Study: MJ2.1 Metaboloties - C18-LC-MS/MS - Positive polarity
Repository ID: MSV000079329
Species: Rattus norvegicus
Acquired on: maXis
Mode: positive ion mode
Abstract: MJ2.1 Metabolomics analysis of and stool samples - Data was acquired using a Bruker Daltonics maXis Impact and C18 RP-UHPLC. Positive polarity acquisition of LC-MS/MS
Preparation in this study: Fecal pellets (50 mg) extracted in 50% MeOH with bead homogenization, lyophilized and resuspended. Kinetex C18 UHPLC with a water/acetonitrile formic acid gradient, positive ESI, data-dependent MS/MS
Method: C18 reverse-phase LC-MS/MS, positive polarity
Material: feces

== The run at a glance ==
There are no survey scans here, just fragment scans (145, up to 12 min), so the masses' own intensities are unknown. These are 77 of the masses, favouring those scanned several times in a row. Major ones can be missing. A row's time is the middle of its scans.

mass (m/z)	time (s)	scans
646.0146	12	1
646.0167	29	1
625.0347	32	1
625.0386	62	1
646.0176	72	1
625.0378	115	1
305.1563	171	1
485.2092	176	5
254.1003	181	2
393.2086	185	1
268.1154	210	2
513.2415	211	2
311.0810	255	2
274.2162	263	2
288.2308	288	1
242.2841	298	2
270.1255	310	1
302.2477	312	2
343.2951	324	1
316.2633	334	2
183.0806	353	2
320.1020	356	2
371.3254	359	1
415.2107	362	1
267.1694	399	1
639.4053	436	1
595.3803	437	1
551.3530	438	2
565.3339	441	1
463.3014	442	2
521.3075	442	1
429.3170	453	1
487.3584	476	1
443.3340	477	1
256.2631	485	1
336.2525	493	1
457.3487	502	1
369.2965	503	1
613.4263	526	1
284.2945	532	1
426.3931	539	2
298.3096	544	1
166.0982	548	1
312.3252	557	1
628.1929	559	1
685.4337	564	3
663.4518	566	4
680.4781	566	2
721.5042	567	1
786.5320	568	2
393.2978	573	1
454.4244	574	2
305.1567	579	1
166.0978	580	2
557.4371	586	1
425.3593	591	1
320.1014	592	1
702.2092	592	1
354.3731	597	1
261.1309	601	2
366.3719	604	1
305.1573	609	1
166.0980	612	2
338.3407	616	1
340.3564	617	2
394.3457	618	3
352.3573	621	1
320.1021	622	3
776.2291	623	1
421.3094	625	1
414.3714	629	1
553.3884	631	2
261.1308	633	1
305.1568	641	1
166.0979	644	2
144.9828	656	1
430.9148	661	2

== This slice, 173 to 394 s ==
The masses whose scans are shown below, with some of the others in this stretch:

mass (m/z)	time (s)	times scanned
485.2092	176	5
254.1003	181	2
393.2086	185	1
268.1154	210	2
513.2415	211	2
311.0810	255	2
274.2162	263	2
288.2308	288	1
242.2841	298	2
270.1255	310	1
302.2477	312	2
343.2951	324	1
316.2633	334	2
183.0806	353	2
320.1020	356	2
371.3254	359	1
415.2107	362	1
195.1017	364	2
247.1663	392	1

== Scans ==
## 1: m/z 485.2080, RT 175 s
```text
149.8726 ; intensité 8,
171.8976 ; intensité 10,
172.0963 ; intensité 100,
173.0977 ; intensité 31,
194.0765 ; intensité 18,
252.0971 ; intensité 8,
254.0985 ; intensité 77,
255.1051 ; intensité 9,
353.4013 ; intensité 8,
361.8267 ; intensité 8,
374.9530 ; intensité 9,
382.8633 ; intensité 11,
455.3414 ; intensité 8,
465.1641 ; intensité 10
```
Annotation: Best ion formula, uncertain: C20H34N2NaO10+. This scan alone may not settle the call. (p = 0.82)

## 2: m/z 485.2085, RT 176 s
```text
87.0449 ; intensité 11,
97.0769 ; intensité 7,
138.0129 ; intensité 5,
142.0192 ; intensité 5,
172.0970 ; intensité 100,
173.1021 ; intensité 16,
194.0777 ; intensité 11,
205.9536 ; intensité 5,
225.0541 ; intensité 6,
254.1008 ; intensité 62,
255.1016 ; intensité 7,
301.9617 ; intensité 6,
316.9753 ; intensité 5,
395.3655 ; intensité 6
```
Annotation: Best ion formula, uncertain: C20H34N2NaO10+. This scan alone may not settle the call. (p = 0.81)

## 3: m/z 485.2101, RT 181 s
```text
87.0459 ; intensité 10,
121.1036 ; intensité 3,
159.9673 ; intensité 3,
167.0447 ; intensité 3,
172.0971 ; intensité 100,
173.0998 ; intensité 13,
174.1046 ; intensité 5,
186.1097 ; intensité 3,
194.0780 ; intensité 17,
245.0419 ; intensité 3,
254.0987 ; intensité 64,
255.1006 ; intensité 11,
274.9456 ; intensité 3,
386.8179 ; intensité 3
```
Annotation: Best ion formula, uncertain: C20H34N2NaO10+. (p = 0.89)

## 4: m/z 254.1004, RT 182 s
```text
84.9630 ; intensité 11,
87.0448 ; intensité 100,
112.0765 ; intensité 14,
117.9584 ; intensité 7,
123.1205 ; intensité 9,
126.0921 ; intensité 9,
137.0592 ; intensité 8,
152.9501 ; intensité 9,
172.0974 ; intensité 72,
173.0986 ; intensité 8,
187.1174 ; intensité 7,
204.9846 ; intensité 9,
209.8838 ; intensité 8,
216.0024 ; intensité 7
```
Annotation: Best ion formula, uncertain: C10H17NNaO5+. This ion alone may not settle the call. (p = 0.85)

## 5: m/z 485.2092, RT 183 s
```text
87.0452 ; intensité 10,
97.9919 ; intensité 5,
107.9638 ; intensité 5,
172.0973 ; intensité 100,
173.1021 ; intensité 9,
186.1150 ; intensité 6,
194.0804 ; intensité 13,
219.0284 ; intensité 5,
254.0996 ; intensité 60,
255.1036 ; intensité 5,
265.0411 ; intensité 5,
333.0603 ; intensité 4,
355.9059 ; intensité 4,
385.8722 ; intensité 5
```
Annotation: Peaks explained: 254.0996 C10H17NNaO5+, 219.0284 C11H7O5+, 194.0804 C10H12NO3+, 172.0973 C8H14NO3+. Best ion formula, uncertain: C20H34N2NaO10+. (p = 0.89)

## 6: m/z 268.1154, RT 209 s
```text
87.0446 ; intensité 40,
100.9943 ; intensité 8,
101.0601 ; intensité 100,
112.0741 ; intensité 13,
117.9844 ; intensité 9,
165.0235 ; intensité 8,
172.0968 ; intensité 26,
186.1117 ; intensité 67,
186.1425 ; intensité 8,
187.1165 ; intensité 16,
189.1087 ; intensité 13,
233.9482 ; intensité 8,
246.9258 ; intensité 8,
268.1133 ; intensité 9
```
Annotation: Best ion formula, uncertain: C11H19NNaO5+. This ion alone may not settle the call. (p = 0.71)

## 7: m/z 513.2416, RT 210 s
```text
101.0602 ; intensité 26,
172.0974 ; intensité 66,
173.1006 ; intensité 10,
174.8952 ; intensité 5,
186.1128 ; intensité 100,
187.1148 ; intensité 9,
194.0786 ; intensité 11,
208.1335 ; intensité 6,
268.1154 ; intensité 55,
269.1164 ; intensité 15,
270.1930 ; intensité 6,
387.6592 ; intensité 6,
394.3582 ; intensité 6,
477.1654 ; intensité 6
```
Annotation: Assigned ions: 268.1154 C11H19NNaO5+, 186.1128 C9H16NO3+, 172.0974 C8H14NO3+. Best ion formula, uncertain: C22H38N2NaO10+. (p = 0.78)

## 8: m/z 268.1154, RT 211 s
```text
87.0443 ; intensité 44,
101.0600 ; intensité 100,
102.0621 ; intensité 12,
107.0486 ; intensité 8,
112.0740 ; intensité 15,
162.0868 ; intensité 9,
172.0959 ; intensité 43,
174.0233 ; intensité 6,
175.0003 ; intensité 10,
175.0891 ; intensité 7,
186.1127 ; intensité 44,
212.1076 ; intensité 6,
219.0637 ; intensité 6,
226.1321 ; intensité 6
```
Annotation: Peaks explained: 186.1127 C9H16NO3+, 172.0959 C8H14NO3+, 112.0740 C4H11NNaO+, 107.0486 C7H7O+, 101.0600 C5H9O2+, 87.0443 C4H7O2+. Best ion formula, uncertain: C11H19NNaO5+. (p = 0.53)

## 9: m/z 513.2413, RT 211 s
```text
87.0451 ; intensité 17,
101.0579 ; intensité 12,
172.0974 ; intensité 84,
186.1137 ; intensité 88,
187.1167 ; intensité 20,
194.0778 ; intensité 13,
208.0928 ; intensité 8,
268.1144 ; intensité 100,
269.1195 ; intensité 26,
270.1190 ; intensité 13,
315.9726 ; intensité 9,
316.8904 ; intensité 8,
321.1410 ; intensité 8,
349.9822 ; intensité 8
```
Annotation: Assigned ions: 321.1410 C14H22N2NaO5+, 268.1144 C11H19NNaO5+, 194.0778 C8H13NNaO3+, 172.0974 C8H14NO3+. Best ion formula, uncertain: C22H38N2NaO10+. (p = 0.78)

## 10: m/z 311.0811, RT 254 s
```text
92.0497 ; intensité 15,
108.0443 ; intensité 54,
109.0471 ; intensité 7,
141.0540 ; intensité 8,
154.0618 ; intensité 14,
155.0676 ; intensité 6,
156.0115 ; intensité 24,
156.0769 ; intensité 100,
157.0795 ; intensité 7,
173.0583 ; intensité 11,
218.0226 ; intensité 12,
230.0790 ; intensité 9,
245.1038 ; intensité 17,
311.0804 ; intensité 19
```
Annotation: Assigned product ions: 245.1038 C12H13N4O2+, 156.0769 C6H10N3O2+, 156.0115 C6H6NO2S+, 108.0443 C6H6NO+. [M+H]+ of C12H14N4O4S, probably Sulfadimethoxine, COc1cc(NS(=O)(=O)c2ccc(N)cc2)nc(OC)n1. (p = 0.78).
Ranked candidates for C12H14N4O4S [M+H]+:
Sulfadimethoxine, COc1cc(NS(=O)(=O)c2ccc(N)cc2)nc(OC)n1, p=78%
sulphamoprine, COc1cc(OC)nc(NS(=O)(=O)c2ccc(N)cc2)n1, p=9%
Sulfadoxine, COc1ncnc(NS(=O)(=O)c2ccc(N)cc2)c1OC, p=5%
other, p=8%

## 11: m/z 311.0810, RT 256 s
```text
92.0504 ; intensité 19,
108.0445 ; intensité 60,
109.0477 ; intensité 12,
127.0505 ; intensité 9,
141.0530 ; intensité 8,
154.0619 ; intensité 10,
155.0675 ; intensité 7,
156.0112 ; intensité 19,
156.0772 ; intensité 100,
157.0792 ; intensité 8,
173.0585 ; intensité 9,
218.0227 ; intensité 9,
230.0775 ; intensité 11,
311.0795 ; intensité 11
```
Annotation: Fragments: 156.0772 C6H10N3O2+, 156.0112 C6H6NO2S+, 108.0445 C6H6NO+. [M+H]+ of C12H14N4O4S, probably Sulfadimethoxine, COc1cc(NS(=O)(=O)c2ccc(N)cc2)nc(OC)n1. (p = 0.76). Likely class: Benzene and substituted derivatives.
Ranked candidates for C12H14N4O4S [M+H]+:
Sulfadimethoxine, COc1cc(NS(=O)(=O)c2ccc(N)cc2)nc(OC)n1, p=76%
sulphamoprine, COc1cc(OC)nc(NS(=O)(=O)c2ccc(N)cc2)n1, p=9%
Sulfadoxine, COc1ncnc(NS(=O)(=O)c2ccc(N)cc2)c1OC, p=5%
other, p=10%

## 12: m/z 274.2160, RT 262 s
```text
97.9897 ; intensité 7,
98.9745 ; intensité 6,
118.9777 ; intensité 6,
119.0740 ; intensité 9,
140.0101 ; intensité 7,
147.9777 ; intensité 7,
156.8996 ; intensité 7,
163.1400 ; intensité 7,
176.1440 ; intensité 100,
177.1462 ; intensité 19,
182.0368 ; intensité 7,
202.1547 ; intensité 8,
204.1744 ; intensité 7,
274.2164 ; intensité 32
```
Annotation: Fragment formulas: 204.1744 C14H22N+, 176.1440 C12H18N+. Best ion formula, uncertain: C18H28NO+. (p = 0.69)

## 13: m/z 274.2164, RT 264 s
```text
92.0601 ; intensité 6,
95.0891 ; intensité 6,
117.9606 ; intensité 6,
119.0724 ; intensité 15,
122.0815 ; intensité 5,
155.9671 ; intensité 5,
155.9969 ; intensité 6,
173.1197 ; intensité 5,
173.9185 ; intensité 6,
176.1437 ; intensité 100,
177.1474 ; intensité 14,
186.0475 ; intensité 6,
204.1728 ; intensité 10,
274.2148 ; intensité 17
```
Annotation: Best ion formula, uncertain: C18H28NO+. (p = 0.70)

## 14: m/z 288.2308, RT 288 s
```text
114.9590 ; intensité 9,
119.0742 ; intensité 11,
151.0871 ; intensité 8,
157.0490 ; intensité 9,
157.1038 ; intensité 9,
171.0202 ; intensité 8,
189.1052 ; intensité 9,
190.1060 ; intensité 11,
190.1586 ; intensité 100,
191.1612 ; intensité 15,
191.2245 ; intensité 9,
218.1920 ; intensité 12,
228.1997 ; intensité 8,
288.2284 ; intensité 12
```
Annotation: Likely formula C19H29NO ([M+H]+, ion C19H30NO+). This scan alone may not settle the call. (p = 0.71)

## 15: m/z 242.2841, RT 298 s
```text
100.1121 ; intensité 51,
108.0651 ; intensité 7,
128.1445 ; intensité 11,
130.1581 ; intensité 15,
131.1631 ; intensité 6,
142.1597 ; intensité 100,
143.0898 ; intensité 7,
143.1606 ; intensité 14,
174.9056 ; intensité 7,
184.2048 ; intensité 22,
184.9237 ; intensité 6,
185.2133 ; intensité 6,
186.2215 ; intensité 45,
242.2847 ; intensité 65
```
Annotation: Losses from the precursor: C4H8 to 186.2215. Ion formula C16H36N+; adduct and structure open. This scan alone may not settle the call. (p = 0.97)

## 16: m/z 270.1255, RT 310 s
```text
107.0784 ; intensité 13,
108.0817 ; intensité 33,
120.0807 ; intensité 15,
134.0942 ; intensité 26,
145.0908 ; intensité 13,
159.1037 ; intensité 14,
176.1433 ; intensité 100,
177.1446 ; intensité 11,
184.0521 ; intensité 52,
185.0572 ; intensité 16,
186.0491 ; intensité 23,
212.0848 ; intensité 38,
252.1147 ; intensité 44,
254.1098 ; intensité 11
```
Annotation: Losses from the precursor: H2O to 252.1147. By mass alone: 120.0807 C8H10N+. Ranked ion formulas (unconfirmed): C14H21ClNO2+ 0.29. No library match.

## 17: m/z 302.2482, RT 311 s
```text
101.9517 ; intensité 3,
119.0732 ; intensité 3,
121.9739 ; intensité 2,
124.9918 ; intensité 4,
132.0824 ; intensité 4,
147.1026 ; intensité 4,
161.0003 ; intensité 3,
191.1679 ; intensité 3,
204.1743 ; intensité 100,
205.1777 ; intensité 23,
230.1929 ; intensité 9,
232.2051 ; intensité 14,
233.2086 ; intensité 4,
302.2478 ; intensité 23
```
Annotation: Best ion formula, uncertain: C20H32NO+. (p = 0.70)

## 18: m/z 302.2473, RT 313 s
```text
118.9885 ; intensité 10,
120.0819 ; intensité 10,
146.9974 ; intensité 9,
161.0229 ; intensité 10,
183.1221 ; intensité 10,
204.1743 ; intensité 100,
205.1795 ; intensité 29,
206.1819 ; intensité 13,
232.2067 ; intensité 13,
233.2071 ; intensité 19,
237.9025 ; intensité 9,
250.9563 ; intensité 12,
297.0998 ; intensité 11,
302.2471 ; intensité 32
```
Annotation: Assigned product ions: 232.2067 C16H26N+, 204.1743 C14H22N+. Best ion formula, uncertain: C20H32NO+. (p = 0.89)

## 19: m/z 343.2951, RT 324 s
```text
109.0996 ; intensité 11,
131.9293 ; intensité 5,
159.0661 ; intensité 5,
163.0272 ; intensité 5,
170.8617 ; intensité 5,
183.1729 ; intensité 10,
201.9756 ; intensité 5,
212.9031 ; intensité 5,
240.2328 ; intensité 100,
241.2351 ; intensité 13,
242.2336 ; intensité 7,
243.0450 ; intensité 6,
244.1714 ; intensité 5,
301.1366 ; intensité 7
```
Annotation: Ion formula C19H39N2O3+; adduct and structure open. (p = 0.99)

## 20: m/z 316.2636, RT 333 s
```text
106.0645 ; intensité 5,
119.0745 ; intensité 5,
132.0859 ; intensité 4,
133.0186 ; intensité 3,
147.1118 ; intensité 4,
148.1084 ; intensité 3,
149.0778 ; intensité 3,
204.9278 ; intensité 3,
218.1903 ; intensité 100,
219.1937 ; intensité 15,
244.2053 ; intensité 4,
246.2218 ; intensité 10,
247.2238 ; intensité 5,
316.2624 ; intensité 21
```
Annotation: Best ion formula, uncertain: C21H34NO+. (p = 0.53)

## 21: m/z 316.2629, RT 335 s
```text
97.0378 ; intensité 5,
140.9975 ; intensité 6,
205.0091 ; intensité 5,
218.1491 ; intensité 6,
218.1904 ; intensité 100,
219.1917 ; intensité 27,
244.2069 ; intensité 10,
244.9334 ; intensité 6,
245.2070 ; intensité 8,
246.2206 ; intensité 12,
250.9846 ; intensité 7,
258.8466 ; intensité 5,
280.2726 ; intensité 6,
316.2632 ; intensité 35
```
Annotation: Best ion formula, uncertain: C21H34NO+. (p = 0.53)

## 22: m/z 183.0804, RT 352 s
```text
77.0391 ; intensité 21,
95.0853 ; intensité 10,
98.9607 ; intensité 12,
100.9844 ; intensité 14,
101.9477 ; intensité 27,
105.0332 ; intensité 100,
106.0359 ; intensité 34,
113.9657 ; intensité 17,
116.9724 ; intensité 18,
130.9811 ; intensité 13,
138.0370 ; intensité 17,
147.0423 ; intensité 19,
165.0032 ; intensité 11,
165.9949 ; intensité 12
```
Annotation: Losses from the precursor: C6H6 to 105.0332. Tentatively Benzophenone, O=C(c1ccccc1)c1ccccc1 (C13H10O, [M+H]+). Some main peaks are unassigned, so the spectrum may be mixed.

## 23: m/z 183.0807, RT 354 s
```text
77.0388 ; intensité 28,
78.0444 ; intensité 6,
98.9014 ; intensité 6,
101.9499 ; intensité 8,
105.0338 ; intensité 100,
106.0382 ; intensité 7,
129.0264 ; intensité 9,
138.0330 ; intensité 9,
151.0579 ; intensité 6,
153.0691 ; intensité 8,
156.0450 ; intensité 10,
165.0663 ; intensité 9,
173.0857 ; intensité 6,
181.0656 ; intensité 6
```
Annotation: Losses from the precursor: C6H6 to 105.0338. Fragments: 153.0691 C12H9+, 105.0338 C7H5O+, 77.0388 C6H5+. Tentatively Benzophenone, O=C(c1ccccc1)c1ccccc1 (C13H10O, [M+H]+). (p = 0.56). Likely class: Benzene and substituted derivatives.
Ranked candidates for C13H10O [M+H]+:
Benzophenone, O=C(c1ccccc1)c1ccccc1, p=56%
Atractylodin, CC=CC#CC#CC=Cc1ccco1, p=6%
2-(3-phenylpropa-1,2-dienyl)furan, C(=Cc1ccccc1)=Cc1ccco1, p=5%
other, p=33%

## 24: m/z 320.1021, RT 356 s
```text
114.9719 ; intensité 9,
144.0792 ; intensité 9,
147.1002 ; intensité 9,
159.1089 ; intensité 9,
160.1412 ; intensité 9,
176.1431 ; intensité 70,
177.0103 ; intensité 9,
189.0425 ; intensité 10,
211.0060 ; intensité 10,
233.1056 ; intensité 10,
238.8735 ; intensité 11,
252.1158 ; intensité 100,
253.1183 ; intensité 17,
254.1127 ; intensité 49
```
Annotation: Fragments: 252.1158 C14H19ClNO+, 177.0103 C10H6ClO+, 176.1431 C12H18N+, 144.0792 C8H11NNa+. Best ion formula, uncertain: C15H20ClNNaO3+. (p = 0.66)

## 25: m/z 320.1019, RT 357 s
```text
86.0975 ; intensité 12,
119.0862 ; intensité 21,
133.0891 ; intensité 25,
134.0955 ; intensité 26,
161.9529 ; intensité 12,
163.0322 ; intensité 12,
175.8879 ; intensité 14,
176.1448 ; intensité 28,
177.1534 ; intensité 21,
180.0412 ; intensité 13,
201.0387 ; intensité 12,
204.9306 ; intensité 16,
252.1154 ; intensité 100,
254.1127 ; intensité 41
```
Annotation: Ion formula C15H20ClNNaO3+; adduct and structure open. This scan alone may not settle the call.

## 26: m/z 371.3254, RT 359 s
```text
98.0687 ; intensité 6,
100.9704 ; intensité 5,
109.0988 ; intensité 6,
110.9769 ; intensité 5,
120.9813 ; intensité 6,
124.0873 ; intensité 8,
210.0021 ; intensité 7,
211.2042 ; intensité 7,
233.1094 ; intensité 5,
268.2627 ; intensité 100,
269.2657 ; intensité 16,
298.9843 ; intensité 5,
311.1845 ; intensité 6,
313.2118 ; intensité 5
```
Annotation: Best ion formula, uncertain: C21H43N2O3+. (p = 0.58)

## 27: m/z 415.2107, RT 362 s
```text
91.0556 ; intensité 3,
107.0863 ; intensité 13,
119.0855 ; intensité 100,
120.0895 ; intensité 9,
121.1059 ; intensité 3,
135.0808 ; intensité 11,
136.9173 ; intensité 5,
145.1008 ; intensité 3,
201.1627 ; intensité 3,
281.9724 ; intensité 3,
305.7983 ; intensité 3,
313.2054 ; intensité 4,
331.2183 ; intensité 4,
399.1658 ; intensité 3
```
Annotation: Likely formula C24H30O6 ([M+H]+, ion C24H31O6+). (p = 0.80)

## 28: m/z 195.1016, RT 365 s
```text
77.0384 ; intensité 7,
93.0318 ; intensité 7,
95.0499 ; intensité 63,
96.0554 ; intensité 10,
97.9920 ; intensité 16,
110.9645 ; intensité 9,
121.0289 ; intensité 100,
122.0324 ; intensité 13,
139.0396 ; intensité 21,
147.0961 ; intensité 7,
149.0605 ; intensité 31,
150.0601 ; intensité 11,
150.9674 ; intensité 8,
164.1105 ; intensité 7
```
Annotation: Losses from the precursor: C2H6O to 149.0605, C4H8 to 139.0396. Likely formula C11H14O3 ([M+H]+, ion C11H15O3+). (p = 0.77).
Ranked candidates for C11H14O3 [M+H]+:
Butyl paraben, CCCCOC(=O)c1ccc(O)cc1, p=24%
Isobutyl 4-hydroxybenzoate, CC(C)COC(=O)c1ccc(O)cc1, p=10%
4-Butoxybenzoic acid, CCCCOc1ccc(C(=O)O)cc1, p=8%
other, p=58%

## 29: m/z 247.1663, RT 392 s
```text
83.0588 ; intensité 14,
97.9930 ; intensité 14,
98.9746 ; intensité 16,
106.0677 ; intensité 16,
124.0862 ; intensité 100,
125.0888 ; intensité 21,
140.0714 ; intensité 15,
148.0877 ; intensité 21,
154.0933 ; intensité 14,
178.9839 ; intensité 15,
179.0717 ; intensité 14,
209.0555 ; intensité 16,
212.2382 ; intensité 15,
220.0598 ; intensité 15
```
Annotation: Best ion formula, uncertain: C12H19N6+. The call may need more than this one scan. Some main peaks are unassigned, so the spectrum may be mixed.

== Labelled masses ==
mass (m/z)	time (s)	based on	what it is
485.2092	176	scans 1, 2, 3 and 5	tentatively C20H34N2NaO10+
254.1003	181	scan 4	tentatively C10H17NNaO5+
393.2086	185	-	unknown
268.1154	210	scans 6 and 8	tentatively C11H19NNaO5+
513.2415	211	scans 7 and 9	tentatively C22H38N2NaO10+
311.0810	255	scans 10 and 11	likely Sulfadimethoxine, C12H14N4O4S [M+H]+, often an added standard
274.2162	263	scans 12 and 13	tentatively C18H28NO+
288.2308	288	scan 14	probably C19H29NO [M+H]+
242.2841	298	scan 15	probably C16H36N+
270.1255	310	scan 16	unknown
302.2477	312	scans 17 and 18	tentatively C20H32NO+
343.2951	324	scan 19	C19H39N2O3+
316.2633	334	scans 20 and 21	tentatively C21H34NO+
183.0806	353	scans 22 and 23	tentatively Benzophenone, C13H10O [M+H]+ (the spectrum may be mixed), usually a lab contaminant
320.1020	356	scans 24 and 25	tentatively C15H20ClNNaO3+
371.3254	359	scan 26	tentatively C21H43N2O3+
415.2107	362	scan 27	probably C24H30O6 [M+H]+
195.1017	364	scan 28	probably C11H14O3 [M+H]+
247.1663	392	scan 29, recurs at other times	tentatively C12H19N6+ (the spectrum may be mixed) (perhaps background, or a peak's tail)